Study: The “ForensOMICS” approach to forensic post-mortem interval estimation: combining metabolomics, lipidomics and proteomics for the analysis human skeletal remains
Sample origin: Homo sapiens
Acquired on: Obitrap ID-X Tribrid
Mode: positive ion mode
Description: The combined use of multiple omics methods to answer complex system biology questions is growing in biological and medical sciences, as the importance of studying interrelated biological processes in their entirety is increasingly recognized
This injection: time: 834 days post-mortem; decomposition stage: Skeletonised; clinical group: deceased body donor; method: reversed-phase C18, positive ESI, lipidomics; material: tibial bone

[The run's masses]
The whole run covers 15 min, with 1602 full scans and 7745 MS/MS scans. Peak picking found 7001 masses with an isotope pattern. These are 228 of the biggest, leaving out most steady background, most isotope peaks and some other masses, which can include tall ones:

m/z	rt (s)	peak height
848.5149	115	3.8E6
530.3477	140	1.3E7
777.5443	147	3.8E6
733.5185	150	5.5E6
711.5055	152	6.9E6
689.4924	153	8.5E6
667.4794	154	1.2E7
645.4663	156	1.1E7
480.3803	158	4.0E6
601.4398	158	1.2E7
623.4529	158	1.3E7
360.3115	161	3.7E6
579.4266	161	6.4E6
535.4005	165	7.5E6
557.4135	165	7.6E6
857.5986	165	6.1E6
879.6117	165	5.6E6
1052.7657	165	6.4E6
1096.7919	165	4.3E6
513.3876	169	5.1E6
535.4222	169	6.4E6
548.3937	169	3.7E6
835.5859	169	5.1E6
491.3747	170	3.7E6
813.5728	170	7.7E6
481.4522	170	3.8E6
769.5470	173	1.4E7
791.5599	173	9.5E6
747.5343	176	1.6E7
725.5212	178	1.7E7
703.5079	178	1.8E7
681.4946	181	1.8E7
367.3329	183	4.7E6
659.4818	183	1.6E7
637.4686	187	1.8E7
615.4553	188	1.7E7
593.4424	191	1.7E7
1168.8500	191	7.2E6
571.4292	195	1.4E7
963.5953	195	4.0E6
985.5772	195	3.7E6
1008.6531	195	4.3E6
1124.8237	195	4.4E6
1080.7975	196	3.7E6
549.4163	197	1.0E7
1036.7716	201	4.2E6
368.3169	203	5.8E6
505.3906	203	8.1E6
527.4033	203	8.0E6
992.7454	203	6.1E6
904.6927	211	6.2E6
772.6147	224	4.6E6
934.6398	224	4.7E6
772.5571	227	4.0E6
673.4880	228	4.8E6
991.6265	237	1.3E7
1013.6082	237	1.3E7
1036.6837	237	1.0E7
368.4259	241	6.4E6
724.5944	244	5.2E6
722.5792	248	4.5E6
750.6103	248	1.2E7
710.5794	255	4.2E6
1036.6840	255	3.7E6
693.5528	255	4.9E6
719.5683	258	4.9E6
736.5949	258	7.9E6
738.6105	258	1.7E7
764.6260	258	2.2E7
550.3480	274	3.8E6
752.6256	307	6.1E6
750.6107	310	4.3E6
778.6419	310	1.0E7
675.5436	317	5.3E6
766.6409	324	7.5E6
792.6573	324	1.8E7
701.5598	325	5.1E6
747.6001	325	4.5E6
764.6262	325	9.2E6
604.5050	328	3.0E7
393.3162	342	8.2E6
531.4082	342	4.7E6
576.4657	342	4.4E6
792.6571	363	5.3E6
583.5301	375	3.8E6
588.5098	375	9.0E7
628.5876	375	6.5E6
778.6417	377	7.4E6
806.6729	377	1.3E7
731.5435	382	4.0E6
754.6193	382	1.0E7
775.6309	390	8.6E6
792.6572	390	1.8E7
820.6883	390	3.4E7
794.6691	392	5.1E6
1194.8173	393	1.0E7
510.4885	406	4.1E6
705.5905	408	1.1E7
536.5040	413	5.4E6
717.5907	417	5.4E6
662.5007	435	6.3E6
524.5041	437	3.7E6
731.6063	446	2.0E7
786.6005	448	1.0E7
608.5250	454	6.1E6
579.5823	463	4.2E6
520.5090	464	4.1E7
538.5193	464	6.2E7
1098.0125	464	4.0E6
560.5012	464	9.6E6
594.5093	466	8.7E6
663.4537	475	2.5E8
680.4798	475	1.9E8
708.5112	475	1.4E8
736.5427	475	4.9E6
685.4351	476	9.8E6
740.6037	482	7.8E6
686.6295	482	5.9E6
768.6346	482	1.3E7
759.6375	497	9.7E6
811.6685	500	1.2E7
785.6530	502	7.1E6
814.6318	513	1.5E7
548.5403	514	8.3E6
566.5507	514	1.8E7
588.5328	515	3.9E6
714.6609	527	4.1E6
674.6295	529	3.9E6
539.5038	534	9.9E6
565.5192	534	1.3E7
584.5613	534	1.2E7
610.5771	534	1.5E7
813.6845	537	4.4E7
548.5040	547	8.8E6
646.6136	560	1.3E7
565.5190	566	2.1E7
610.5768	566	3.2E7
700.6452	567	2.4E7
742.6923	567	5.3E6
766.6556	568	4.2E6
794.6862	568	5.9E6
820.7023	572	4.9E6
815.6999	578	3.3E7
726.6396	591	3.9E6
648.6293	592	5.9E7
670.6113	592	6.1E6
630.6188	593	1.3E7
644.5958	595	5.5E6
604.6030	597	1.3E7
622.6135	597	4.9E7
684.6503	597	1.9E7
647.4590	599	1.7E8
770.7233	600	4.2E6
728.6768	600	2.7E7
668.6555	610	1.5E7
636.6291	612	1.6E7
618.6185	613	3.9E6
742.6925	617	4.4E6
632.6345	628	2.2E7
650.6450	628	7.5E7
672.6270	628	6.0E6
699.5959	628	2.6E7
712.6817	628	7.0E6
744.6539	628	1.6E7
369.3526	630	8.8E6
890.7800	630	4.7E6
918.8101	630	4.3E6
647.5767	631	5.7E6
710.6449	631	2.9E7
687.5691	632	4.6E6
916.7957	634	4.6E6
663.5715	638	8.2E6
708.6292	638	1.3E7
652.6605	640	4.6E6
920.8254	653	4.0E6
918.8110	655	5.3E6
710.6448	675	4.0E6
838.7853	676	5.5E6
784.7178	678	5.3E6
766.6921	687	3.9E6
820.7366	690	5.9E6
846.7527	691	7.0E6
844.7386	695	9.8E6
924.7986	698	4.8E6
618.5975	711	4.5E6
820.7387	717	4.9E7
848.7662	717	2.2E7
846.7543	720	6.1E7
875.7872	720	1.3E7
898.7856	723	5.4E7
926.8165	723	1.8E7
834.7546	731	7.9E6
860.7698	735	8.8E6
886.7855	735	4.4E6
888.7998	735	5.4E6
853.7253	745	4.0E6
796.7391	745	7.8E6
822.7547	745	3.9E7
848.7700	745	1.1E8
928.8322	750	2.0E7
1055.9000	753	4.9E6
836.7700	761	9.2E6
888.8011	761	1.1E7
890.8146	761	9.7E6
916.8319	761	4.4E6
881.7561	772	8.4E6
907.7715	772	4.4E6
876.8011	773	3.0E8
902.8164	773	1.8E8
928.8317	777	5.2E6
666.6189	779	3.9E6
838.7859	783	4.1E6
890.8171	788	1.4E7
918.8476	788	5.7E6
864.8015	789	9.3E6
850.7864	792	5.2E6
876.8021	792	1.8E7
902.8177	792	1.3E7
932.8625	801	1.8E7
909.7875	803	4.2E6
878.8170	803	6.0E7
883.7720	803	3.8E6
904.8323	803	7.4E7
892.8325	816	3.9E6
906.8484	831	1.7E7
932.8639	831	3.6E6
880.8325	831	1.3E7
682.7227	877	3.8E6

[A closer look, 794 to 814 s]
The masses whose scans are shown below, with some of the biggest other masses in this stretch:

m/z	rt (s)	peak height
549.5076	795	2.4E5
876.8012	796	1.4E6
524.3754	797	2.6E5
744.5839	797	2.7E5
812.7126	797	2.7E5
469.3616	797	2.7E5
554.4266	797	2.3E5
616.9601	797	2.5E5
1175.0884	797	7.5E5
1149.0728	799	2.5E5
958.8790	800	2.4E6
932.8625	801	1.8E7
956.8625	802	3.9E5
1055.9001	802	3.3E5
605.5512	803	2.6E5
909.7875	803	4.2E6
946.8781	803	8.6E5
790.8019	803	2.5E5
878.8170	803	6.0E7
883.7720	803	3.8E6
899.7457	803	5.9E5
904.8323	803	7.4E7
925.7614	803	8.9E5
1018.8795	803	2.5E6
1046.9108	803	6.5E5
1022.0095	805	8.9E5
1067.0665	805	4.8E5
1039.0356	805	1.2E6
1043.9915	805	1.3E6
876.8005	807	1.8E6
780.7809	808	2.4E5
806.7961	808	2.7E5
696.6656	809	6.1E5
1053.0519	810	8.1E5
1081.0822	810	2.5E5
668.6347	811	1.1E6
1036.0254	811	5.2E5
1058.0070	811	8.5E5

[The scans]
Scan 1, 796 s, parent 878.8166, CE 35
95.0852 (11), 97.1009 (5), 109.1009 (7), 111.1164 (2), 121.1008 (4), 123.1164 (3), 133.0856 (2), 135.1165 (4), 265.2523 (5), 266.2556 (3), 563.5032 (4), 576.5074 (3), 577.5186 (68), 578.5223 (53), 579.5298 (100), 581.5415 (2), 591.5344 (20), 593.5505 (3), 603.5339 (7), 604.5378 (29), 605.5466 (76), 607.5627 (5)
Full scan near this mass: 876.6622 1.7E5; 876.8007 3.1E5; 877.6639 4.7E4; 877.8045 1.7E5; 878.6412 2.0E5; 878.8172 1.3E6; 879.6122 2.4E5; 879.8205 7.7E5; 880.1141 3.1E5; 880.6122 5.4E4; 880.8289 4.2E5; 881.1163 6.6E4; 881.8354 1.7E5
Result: Level 3: TG 52:1 | C55H104O6 | [M+NH4]+. Only the total of carbons and double bonds is known.

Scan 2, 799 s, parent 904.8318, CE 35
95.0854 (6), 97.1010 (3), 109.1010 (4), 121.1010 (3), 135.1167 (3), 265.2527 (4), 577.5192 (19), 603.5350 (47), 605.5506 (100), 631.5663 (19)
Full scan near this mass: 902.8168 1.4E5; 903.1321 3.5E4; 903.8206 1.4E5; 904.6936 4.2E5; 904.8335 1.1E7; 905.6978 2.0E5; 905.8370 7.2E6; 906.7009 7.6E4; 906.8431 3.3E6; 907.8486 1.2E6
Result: Lipid: TG 54:2 (C57H106O6, [M+NH4]+). Sum composition; the individual chains are not resolved.

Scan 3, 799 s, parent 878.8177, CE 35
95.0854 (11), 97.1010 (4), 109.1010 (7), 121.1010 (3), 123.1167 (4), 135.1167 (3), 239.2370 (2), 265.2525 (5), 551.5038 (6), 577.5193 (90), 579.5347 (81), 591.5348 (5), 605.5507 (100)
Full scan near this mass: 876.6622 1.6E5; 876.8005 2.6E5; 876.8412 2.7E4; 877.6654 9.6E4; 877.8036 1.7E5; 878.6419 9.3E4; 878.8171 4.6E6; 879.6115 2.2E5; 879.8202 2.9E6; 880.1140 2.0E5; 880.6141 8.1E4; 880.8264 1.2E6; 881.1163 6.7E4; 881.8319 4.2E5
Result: Level 3: TG 52:1 | C55H104O6 | [M+NH4]+. Sum composition; the individual chains are not resolved.

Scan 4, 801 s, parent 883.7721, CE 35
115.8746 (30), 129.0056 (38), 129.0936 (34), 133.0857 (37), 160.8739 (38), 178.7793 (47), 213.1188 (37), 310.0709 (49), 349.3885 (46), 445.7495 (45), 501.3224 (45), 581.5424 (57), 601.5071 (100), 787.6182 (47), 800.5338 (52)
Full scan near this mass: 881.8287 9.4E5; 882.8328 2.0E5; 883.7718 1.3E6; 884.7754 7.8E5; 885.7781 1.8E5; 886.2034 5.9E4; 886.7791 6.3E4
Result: Appears at about the same time as scan 1, and together they fit one molecule, C55H104O6, as [M+NH4]+ there and [M+Na]+ here. The ion is then C55H104NaO6+.

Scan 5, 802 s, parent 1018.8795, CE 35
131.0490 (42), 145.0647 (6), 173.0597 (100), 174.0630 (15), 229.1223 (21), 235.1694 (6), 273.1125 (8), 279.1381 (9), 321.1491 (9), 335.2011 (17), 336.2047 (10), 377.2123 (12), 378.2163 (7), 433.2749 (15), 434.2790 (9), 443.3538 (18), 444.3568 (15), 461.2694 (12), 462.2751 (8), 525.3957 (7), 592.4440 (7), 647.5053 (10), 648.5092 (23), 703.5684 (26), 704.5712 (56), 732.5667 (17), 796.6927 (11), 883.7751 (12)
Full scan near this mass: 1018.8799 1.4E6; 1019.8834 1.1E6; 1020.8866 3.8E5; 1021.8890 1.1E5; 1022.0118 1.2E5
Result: Likely formula C66H112O6 ([M+NH4]+, ion C66H116NO6+). (p = 0.70)

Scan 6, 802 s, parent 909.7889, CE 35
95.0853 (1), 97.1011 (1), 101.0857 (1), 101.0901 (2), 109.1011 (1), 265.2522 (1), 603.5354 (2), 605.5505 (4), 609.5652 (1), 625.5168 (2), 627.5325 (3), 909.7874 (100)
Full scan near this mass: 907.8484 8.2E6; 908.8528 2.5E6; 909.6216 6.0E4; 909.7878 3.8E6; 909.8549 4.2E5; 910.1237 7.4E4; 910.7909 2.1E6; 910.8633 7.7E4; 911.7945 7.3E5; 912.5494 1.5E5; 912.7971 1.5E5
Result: Appears at about the same time as scan 2, and the two masses fit one molecule, C57H106O6, as [M+NH4]+ there and [M+Na]+ here. The ion is then C57H106NaO6+.

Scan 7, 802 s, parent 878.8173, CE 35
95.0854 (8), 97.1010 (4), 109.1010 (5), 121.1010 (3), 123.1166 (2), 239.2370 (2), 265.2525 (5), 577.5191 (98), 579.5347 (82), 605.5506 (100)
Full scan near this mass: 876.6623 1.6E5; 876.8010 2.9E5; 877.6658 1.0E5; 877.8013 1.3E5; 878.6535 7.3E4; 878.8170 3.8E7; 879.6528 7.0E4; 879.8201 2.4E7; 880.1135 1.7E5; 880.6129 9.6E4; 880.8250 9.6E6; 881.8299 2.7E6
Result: Level 3: TG 52:1 | C55H104O6 | [M+NH4]+.

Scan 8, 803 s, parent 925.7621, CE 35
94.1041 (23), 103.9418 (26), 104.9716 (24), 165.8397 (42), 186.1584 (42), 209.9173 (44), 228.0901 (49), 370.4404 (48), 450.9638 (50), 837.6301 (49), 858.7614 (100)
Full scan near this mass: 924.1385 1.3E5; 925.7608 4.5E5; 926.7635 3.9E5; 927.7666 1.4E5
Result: Comes out with scan 2, and the two masses fit one molecule, C57H106O6, as [M+NH4]+ there and [M+K]+ here. The ion is then C57H106KO6+.

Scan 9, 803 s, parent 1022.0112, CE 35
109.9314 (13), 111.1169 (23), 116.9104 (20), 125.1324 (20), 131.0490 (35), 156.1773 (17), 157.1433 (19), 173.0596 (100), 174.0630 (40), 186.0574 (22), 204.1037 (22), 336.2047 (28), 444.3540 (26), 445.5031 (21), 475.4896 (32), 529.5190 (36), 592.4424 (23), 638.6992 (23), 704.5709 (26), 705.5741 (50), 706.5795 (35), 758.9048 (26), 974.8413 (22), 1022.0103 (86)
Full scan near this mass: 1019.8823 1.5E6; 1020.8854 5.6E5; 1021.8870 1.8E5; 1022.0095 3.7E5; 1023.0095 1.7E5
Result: Small ions: 125.1324 C9H17+, 111.1169 C8H15+. No confident formula. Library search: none.

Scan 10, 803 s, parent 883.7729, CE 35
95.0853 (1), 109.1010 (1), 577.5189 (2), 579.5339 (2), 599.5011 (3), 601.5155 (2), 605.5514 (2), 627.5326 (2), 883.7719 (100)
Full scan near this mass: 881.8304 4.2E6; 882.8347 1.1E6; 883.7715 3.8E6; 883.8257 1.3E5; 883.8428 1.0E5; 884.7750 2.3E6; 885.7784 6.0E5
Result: Comes out with scan 1, and together they fit one molecule, C55H104O6, as [M+NH4]+ there and [M+Na]+ here. The ion is then C55H104NaO6+.

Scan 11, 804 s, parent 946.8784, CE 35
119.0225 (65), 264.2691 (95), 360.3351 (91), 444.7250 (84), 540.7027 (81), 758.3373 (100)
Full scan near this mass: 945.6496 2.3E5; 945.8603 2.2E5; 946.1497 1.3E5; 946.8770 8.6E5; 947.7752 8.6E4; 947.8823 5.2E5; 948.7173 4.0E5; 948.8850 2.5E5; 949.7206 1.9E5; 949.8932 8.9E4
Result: Best ion formula, uncertain: C60H116NO6+.

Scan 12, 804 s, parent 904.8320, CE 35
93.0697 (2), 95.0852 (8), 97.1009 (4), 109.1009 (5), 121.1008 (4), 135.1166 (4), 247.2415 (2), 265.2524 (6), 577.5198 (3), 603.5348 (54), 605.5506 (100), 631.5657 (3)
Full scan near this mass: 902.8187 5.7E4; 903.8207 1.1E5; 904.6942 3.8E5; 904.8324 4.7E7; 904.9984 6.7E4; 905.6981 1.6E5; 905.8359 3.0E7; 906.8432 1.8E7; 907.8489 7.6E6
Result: Level 3: TG 54:2 | C57H106O6 | [M+NH4]+. Only the total of carbons and double bonds is known.

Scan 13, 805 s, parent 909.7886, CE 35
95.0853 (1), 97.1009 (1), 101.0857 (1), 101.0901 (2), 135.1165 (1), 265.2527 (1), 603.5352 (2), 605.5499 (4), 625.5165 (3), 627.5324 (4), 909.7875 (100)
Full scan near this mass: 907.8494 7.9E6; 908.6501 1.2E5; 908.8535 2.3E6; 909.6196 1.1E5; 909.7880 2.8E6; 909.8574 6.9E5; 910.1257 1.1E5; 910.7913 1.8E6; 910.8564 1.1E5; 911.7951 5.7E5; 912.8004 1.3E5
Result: Comes out with scan 2, and the two masses fit one molecule, C57H106O6, as [M+NH4]+ there and [M+Na]+ here. The ion is then C57H106NaO6+.

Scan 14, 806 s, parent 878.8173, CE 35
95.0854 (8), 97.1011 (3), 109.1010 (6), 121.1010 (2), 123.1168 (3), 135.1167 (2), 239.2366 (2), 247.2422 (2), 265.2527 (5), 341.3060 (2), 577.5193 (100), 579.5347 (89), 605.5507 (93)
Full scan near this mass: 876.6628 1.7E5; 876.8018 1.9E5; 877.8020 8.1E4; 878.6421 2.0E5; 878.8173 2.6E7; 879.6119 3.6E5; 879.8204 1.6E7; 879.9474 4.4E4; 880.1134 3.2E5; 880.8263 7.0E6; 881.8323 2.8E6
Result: [M+NH4]+ of TG 52:1, C55H104O6 (rule-based lipid annotation). Only the total of carbons and double bonds is known.

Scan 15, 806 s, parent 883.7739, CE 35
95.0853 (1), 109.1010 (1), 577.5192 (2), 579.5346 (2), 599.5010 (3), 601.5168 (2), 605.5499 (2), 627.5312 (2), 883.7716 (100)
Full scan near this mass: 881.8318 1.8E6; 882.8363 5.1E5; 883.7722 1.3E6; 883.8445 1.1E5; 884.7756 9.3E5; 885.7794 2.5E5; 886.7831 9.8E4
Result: Appears at about the same time as scan 1, and the two masses fit one molecule, C55H104O6, as [M+NH4]+ there and [M+Na]+ here. That would make the ion C55H104NaO6+.

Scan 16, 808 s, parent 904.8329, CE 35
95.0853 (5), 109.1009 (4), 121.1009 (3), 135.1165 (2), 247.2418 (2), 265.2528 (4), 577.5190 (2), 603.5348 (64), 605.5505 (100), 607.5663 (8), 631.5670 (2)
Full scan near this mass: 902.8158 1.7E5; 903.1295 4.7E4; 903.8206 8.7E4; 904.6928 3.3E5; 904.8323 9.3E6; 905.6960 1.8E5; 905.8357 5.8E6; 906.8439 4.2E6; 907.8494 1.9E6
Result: triacylglycerol; TG 54:2; C57H106O6; [M+NH4]+. Only the total of carbons and double bonds is known.

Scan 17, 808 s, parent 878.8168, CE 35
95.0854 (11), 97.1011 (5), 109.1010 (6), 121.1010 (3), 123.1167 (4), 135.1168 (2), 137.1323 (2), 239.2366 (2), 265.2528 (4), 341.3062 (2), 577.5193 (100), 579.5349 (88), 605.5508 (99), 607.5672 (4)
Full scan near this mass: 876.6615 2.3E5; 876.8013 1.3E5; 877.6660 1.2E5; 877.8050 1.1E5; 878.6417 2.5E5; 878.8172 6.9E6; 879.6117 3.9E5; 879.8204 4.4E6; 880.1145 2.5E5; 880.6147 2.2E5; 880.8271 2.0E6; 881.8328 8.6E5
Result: Level 3: TG 52:1 | C55H104O6 | [M+NH4]+.

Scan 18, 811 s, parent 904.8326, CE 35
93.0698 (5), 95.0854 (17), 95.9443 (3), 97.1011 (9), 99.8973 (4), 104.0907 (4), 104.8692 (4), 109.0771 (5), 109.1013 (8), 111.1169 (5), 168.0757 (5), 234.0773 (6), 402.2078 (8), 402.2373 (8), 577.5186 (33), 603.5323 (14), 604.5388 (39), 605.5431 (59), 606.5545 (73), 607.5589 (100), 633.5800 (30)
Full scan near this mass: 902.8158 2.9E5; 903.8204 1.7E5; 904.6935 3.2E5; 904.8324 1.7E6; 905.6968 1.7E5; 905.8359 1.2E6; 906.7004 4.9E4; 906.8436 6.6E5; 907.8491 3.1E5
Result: triacylglycerol; TG 54:2; C57H106O6; [M+NH4]+.

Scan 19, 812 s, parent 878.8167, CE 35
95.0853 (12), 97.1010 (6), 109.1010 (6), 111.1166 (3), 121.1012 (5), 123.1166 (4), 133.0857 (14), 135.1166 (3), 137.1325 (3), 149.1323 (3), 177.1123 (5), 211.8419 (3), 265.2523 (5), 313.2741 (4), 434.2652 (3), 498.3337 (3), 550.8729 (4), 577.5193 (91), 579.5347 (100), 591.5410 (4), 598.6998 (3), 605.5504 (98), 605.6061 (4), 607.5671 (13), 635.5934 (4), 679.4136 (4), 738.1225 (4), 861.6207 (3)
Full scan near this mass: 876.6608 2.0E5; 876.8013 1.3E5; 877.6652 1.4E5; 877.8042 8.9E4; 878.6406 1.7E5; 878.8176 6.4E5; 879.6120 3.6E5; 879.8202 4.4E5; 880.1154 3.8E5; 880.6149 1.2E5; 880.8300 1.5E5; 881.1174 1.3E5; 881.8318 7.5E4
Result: Level 3: TG 52:1 | C55H104O6 | [M+NH4]+.

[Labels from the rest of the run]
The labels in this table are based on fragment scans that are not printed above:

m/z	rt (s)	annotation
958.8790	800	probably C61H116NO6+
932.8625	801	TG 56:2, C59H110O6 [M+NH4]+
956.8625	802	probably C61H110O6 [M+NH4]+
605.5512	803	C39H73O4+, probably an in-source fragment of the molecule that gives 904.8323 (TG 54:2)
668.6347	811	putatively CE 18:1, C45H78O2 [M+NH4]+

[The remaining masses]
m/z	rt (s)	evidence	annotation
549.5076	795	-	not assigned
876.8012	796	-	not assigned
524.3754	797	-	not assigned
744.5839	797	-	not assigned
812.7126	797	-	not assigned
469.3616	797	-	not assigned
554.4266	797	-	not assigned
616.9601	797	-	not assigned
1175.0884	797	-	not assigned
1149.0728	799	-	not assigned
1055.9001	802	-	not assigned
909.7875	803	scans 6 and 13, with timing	probably [M+Na]+ of the molecule that gives 904.8323 (TG 54:2)
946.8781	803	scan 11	tentatively C60H116NO6+
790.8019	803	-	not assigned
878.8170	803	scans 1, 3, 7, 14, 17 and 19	TG 52:1, C55H104O6 [M+NH4]+
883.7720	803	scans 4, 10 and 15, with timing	probably [M+Na]+ of the molecule that gives 878.8170 (TG 52:1)
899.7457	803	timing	probably [M+K]+ of the molecule that gives 878.8170 (TG 52:1)
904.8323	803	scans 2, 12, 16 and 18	TG 54:2, C57H106O6 [M+NH4]+
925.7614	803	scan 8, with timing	probably [M+K]+ of the molecule that gives 904.8323 (TG 54:2)
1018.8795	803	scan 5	probably C66H112O6 [M+NH4]+
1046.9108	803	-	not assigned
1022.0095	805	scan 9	not assigned
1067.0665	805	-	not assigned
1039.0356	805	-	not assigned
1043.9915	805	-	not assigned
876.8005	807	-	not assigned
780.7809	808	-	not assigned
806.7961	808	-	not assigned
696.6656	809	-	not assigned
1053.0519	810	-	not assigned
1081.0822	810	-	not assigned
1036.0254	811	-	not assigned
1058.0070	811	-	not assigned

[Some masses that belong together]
- At 803 s, 4 masses probably come from one molecule, TG 54:2 (C57H106O6): 904.8323 [M+NH4]+, 909.7875 [M+Na]+, 925.7614 [M+K]+ and 605.5512 fragment.
- At 803 s, 3 masses probably come from one molecule, TG 52:1 (C55H104O6): 878.8170 [M+NH4]+, 883.7720 [M+Na]+ and 899.7457 [M+K]+.